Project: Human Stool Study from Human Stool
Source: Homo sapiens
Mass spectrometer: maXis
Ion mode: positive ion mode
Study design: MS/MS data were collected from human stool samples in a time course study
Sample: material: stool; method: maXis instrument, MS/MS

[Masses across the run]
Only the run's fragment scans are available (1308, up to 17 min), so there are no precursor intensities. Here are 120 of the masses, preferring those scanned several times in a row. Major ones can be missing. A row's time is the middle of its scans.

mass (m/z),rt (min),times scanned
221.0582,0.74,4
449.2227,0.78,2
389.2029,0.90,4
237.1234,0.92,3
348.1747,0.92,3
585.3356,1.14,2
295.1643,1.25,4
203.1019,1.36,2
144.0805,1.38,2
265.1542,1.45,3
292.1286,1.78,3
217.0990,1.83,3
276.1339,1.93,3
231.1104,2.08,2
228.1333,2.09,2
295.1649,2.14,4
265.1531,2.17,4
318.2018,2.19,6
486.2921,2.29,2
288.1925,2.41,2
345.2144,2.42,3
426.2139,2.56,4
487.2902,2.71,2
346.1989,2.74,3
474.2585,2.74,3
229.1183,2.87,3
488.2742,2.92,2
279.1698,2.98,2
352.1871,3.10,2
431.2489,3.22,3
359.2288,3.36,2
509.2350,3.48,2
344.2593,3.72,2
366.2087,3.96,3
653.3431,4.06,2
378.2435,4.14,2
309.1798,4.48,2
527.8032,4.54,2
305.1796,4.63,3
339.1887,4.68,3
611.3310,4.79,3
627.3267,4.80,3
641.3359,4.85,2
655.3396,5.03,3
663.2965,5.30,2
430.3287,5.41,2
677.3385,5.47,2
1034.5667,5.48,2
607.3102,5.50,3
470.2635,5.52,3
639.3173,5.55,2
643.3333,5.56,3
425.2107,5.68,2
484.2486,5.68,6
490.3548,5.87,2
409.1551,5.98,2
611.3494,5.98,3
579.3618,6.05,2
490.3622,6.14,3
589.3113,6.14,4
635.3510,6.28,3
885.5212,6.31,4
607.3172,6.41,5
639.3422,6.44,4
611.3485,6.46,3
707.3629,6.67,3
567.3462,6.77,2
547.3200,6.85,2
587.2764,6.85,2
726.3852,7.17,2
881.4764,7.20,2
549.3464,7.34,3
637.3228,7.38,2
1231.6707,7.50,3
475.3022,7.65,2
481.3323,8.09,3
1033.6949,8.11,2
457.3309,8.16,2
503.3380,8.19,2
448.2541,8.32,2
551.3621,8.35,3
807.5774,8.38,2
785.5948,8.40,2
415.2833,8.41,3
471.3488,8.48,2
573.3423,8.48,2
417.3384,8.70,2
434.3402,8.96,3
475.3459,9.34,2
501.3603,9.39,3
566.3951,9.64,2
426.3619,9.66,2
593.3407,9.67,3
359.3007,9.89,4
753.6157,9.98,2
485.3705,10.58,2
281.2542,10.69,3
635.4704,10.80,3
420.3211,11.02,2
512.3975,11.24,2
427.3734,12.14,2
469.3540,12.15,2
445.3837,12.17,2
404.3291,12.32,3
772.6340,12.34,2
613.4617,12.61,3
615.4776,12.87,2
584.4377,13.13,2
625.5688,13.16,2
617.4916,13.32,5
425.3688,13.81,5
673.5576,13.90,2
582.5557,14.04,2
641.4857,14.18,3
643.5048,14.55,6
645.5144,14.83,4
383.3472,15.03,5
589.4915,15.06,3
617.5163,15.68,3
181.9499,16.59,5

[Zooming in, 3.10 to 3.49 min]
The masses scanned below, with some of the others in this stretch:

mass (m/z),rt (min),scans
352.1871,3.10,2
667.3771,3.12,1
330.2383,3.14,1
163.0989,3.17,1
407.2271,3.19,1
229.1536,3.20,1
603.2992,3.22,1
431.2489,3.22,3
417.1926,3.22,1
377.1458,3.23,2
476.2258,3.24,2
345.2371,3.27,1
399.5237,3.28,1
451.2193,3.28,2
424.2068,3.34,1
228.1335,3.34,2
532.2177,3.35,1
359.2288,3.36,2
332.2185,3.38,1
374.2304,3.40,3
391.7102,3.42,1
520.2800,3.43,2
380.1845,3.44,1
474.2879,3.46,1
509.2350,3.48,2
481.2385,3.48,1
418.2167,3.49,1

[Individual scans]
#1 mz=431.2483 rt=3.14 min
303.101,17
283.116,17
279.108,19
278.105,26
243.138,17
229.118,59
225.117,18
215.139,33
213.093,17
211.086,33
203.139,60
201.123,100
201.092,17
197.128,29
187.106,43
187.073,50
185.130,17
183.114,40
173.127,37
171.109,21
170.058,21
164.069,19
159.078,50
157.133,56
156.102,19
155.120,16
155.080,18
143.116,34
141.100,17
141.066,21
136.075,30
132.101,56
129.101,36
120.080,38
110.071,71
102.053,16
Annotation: Best ion formula, uncertain: C19H35N4O7+. The call may need more than this one scan.
Annotated peaks: 110.071 C5H8N3+ | 129.101 C6H13N2O+ | 141.066 C6H9N2O2+ | 143.116 C7H15N2O+ | 155.120 C8H15N2O+ | 156.102 C8H14NO2+ | 157.133 C8H17N2O+ | 173.127 C8H17N2O2+ | 183.114 C9H15N2O2+ | 185.130 C9H17N2O2+ | 187.106 C8H15N2O3+ | 197.128 C10H17N2O2+ | 201.092 C13H13O2+ | 201.123 C9H17N2O3+ | 203.139 C9H19N2O3+ | 211.086 C13H11N2O+ | 213.093 C14H13O2+ | 215.139 C10H19N2O3+ | 229.118 C10H17N2O4+ | 243.138 C16H19O2+ | 283.116 C14H19O6+

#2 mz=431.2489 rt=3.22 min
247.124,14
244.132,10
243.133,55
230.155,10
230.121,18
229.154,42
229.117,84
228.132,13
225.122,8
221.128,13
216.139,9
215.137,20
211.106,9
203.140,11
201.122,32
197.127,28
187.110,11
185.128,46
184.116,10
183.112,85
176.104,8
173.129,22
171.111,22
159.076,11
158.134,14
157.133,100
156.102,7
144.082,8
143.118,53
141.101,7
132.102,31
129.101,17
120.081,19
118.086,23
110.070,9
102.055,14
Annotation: Fragments with one fitting formula: 118.086 C5H12NO2+, 102.055 C4H8NO2+. No formula scored well. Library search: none.

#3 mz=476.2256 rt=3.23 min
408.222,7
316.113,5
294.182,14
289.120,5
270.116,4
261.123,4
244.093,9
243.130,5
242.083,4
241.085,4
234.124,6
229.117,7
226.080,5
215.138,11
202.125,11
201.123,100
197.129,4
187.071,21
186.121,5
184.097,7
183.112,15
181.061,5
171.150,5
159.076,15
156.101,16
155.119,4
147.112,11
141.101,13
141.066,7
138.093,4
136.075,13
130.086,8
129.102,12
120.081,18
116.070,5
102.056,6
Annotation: Fragments with one fitting formula: 147.112 C6H15N2O2+, 102.056 C4H8NO2+. No formula scored well. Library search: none.

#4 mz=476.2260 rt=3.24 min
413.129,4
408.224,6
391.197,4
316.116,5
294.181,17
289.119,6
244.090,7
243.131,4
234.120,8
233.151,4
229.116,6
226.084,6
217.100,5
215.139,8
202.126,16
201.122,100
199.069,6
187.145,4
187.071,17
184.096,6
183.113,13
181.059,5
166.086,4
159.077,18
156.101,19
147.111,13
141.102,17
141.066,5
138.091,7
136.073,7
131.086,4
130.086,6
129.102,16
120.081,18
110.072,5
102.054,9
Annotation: Fragments with one fitting formula: 147.111 C6H15N2O2+, 102.054 C4H8NO2+. No formula scored well. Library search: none.

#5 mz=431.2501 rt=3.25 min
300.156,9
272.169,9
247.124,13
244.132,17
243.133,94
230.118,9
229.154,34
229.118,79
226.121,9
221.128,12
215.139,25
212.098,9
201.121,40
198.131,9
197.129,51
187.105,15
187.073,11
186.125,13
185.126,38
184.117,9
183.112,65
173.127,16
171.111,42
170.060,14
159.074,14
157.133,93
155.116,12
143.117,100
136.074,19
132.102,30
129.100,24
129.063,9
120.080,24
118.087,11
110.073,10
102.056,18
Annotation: Fragments with one fitting formula: 118.087 C5H12NO2+, 102.056 C4H8NO2+. No formula scored well. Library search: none.

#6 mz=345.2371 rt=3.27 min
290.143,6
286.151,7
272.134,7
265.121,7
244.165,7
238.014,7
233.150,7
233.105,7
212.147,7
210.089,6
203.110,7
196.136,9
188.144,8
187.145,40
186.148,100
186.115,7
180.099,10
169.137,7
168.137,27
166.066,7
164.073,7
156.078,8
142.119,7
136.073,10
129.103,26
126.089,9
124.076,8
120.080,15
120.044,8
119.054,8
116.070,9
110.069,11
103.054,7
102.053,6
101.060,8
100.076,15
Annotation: Fragments with one fitting formula: 116.070 C5H10NO2+, 102.053 C4H8NO2+. Formula candidates: C17H33N2O5+ 0.20. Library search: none.

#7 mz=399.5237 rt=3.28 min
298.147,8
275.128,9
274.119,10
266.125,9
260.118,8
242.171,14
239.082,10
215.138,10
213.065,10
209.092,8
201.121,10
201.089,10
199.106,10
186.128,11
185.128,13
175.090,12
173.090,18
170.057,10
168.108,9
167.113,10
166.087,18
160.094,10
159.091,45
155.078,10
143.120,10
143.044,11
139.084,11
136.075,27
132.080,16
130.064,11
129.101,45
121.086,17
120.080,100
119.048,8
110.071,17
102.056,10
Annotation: Fragments with one fitting formula: 143.120 C7H15N2O+, 143.044 C5H7N2O3+, 102.056 C4H8NO2+. No formula scored well. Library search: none.

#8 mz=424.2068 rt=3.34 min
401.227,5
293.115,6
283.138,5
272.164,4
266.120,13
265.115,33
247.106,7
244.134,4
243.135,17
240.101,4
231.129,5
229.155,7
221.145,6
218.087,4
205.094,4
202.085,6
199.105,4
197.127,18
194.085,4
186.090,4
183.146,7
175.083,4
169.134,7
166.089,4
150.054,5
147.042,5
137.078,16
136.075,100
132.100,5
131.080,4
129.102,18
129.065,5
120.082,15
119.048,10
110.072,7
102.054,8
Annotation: Best ion formula, uncertain: C20H30N3O7+.
Ranked candidates for C20H29N3O7 [M+H]+: Glu-Tyr-Leu, CC(C)CC(NC(=O)C(Cc1ccc(O)cc1)NC(=O)C(N)CCC(=O)O)C(=O)O: 10% | Tyr-Glu-Ile, CCC(C)C(NC(=O)C(CCC(=O)O)NC(=O)C(N)Cc1ccc(O)cc1)C(=O)O: 9% | Tyr-Glu-Leu, CC(C)CC(NC(=O)C(CCC(=O)O)NC(=O)C(N)Cc1ccc(O)cc1)C(=O)O: 9% | Glu-Tyr-Ile, CCC(C)C(NC(=O)C(Cc1ccc(O)cc1)NC(=O)C(N)CCC(=O)O)C(=O)O: 8% | none of these: 64%
Annotated peaks: 102.054 C4H8NO2+ | 110.072 C5H8N3+ | 119.048 C8H7O+ | 129.065 C5H9N2O2+ | 129.102 C6H13N2O+ | 132.100 C6H14NO2+ | 136.075 C8H10NO+ | 147.042 C4H7N2O4+ | 150.054 C8H8NO2+ | 169.134 C9H17N2O+ | 197.127 C10H17N2O2+ | 229.155 C11H21N2O3+ | 243.135 C11H19N2O4+ | 244.134 C15H18NO2+ | 247.106 C13H15N2O3+ | 272.164 C17H22NO2+

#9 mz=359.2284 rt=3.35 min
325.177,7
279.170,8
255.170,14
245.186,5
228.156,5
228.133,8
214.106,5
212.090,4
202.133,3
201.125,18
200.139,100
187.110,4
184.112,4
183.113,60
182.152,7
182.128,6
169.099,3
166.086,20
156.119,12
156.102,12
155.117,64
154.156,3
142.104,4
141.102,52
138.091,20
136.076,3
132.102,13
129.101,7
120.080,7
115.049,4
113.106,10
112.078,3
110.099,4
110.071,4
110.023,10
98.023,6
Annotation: [M+H]+ of C16H30N4O5; a weak lead is Asn-Ile-Leu, CCC(C)C(NC(=O)C(N)CC(N)=O)C(=O)NC(CC(C)C)C(=O)O or something close to it. Class: Polypeptides.
Annotated peaks: 98.023 C4H4NO2+ | 110.023 C5H4NO2+ | 113.106 C6H13N2+ | 115.049 C4H7N2O2+ | 129.101 C6H13N2O+ | 132.102 C6H14NO2+ | 138.091 C8H12NO+ | 141.102 C7H13N2O+ | 155.117 C8H15N2O+ | 156.102 C8H14NO2+ | 166.086 C9H12NO2+ | 182.128 C9H16N3O+ | 183.113 C9H15N2O2+ | 184.112 C13H14N+ | 200.139 C9H18N3O2+ | 201.125 C9H17N2O3+ | 214.106 C10H16NO4+ | 228.133 C10H18N3O3+ | 245.186 C12H25N2O3+ | 255.170 C13H23N2O3+ | 279.170 C15H23N2O3+

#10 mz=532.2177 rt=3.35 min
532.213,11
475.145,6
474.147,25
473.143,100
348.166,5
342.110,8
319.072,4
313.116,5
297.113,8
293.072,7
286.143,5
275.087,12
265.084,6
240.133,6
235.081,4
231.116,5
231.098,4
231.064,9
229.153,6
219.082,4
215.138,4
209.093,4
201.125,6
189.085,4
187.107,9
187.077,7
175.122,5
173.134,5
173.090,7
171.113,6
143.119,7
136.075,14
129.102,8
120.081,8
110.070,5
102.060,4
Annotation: Best ion formula, uncertain: C22H34N3O12+. This ion alone may not settle the call.
Annotated peaks: 110.070 C5H8N3+ | 129.102 C6H13N2O+ | 136.075 C8H10NO+ | 143.119 C7H15N2O+ | 171.113 C8H15N2O2+ | 173.090 C7H13N2O3+ | 173.134 C13H17+ | 175.122 C11H15N2+ | 187.077 C12H11O2+ | 187.107 C8H15N2O3+ | 201.125 C9H17N2O3+ | 219.082 C16H11O+ | 229.153 C11H21N2O3+ | 231.064 C13H11O4+ | 231.116 C18H15+ | 235.081 C9H15O7+ | 240.133 C11H18N3O3+ | 293.072 C7H17O12+ | 473.143 C19H25N2O12+ (C3H9N lost) | 532.213 precursor

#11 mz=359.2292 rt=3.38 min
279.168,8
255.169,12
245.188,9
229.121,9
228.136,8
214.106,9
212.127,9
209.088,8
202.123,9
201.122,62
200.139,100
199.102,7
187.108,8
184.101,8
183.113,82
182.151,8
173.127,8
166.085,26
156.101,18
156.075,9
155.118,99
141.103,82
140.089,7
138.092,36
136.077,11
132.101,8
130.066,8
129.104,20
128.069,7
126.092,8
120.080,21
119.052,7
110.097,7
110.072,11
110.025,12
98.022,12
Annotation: [M+H]+ of C16H30N4O5; a weak lead is Asn-Ile-Leu, CCC(C)C(NC(=O)C(N)CC(N)=O)C(=O)NC(CC(C)C)C(=O)O or something close to it.
Annotated peaks: 110.025 C5H4NO2+ | 110.072 C5H8N3+ | 110.097 C7H12N+ | 126.092 C7H12NO+ | 129.104 C6H13N2O+ | 130.066 C9H8N+ | 132.101 C6H14NO2+ | 136.077 C8H10NO+ | 138.092 C8H12NO+ | 141.103 C7H13N2O+ | 155.118 C8H15N2O+ | 156.075 C6H10N3O2+ | 156.101 C8H14NO2+ | 173.127 C8H17N2O2+ | 183.113 C9H15N2O2+ | 187.108 C8H15N2O3+ | 199.102 C4H15N4O5+ | 200.139 C9H18N3O2+ | 201.122 C9H17N2O3+ | 209.088 C5H13N4O5+ | 212.127 C11H18NO3+ | 228.136 C10H18N3O3+

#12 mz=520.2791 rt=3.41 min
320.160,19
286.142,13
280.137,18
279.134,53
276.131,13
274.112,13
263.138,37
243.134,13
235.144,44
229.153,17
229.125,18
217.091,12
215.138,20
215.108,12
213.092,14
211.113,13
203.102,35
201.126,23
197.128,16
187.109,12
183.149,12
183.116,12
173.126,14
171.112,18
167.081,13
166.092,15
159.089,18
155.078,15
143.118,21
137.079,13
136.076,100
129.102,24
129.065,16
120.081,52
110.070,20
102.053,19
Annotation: Best ion formula, uncertain: C25H38N5O7+. This scan alone may not settle the call.
Annotated peaks: 110.070 C5H8N3+ | 129.102 C6H13N2O+ | 136.076 C8H10NO+ | 143.118 C7H15N2O+ | 167.081 C8H11N2O2+ | 171.112 C8H15N2O2+ | 183.116 C14H15+ | 183.149 C10H19N2O+ | 187.109 C8H15N2O3+ | 197.128 C10H17N2O2+ | 203.102 C8H15N2O4+ | 211.113 C15H15O+ | 213.092 C14H13O2+ | 215.108 C14H15O2+ | 215.138 C10H19N2O3+ | 229.125 C15H17O2+ | 229.153 C11H21N2O3+ | 235.144 C13H19N2O2+ | 243.134 C11H19N2O4+ | 276.131 C9H18N5O5+ | 279.134 C14H19N2O4+

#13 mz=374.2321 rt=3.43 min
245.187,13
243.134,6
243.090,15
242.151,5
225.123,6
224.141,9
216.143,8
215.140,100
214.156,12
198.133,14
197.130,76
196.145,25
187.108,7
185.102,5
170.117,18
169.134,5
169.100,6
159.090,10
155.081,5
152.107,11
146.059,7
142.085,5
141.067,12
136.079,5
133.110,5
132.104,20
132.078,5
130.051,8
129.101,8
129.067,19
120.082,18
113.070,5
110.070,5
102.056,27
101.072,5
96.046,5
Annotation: Ion C17H32N3O6+, likely [M+H]+ of C17H31N3O6; structure open. This scan alone may not settle the call.
Annotated peaks: 96.046 C5H6NO+ | 101.072 C4H9N2O+ | 102.056 C4H8NO2+ | 110.070 C5H8N3+ | 113.070 C5H9N2O+ | 129.067 C5H9N2O2+ | 129.101 C6H13N2O+ | 130.051 C5H8NO3+ | 141.067 C6H9N2O2+ | 142.085 C7H12NO2+ | 146.059 C9H8NO+ | 152.107 C9H14NO+ | 155.081 C7H11N2O2+ | 169.100 C13H13+ | 169.134 C9H17N2O+ | 170.117 C9H16NO2+ | 187.108 C8H15N2O3+ | 196.145 C10H18N3O+ | 197.130 C10H17N2O2+ | 214.156 C10H20N3O2+ | 215.140 C10H19N2O3+ | 224.141 C11H18N3O2+ | 225.123 C11H17N2O3+ | 243.134 C11H19N2O4+ | 245.187 C12H25N2O3+

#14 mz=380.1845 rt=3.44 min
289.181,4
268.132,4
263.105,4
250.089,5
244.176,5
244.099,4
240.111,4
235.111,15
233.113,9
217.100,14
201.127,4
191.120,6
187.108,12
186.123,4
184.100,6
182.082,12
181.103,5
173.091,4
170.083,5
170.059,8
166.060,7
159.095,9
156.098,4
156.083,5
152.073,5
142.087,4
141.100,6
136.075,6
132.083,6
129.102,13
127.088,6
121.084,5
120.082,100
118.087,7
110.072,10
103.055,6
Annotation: Fragments with one fitting formula: 118.087 C5H12NO2+. Formula candidates: C15H30N3O6S+ 0.11. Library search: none.

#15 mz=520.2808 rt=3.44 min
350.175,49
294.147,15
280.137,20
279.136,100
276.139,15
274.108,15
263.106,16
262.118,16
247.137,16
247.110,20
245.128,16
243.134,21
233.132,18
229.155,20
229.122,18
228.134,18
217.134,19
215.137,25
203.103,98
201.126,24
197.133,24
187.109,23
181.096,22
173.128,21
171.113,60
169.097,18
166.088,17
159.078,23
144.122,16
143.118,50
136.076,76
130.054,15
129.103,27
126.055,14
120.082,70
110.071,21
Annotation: Best ion formula, uncertain: C25H38N5O7+. This scan alone may not settle the call.
Annotated peaks: 110.071 C5H8N3+ | 126.055 C6H8NO2+ | 129.103 C6H13N2O+ | 136.076 C8H10NO+ | 143.118 C7H15N2O+ | 159.078 C6H11N2O3+ | 166.088 C9H12NO2+ | 169.097 C8H13N2O2+ | 171.113 C8H15N2O2+ | 173.128 C8H17N2O2+ | 181.096 C9H13N2O2+ | 187.109 C8H15N2O3+ | 197.133 C15H17+ | 203.103 C8H15N2O4+ | 217.134 C13H17N2O+ | 228.134 C10H18N3O3+ | 229.122 C15H17O2+ | 229.155 C11H21N2O3+ | 233.132 C18H17+ | 243.134 C11H19N2O4+ | 245.128 C14H17N2O2+ | 262.118 C13H16N3O3+ | 263.106 C18H15O2+ | 276.139 C19H18NO+

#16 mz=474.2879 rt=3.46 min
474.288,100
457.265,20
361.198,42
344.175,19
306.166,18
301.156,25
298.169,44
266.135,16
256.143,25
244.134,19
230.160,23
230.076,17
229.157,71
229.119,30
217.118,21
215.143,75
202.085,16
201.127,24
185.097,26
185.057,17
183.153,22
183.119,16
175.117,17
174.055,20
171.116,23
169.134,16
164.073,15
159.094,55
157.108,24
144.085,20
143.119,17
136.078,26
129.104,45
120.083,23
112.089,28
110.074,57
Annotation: Neutral losses: NH3 to 457.265. Fragments with one fitting formula: 129.104 C6H13N2O+. No formula scored well. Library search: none.

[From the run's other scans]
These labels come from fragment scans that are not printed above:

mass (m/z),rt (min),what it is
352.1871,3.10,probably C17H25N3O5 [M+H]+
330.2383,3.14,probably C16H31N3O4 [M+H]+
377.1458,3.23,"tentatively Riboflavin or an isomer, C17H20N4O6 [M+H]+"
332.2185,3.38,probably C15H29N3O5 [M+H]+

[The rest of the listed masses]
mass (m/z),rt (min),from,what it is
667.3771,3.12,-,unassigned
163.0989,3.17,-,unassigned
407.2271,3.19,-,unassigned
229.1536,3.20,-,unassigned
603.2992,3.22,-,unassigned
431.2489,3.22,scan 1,tentatively C19H35N4O7+
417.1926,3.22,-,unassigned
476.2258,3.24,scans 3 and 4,unassigned
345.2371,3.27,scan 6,unassigned
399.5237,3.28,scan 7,unassigned
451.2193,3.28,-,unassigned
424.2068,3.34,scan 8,tentatively C20H30N3O7+
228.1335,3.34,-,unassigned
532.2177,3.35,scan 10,tentatively C22H34N3O12+
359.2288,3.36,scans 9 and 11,"tentatively Asn-Ile-Leu or an isomer, C16H30N4O5 [M+H]+"
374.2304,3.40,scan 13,probably C17H31N3O6 [M+H]+
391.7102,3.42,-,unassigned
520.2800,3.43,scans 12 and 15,tentatively C25H38N5O7+
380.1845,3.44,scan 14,unassigned
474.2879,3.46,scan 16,unassigned
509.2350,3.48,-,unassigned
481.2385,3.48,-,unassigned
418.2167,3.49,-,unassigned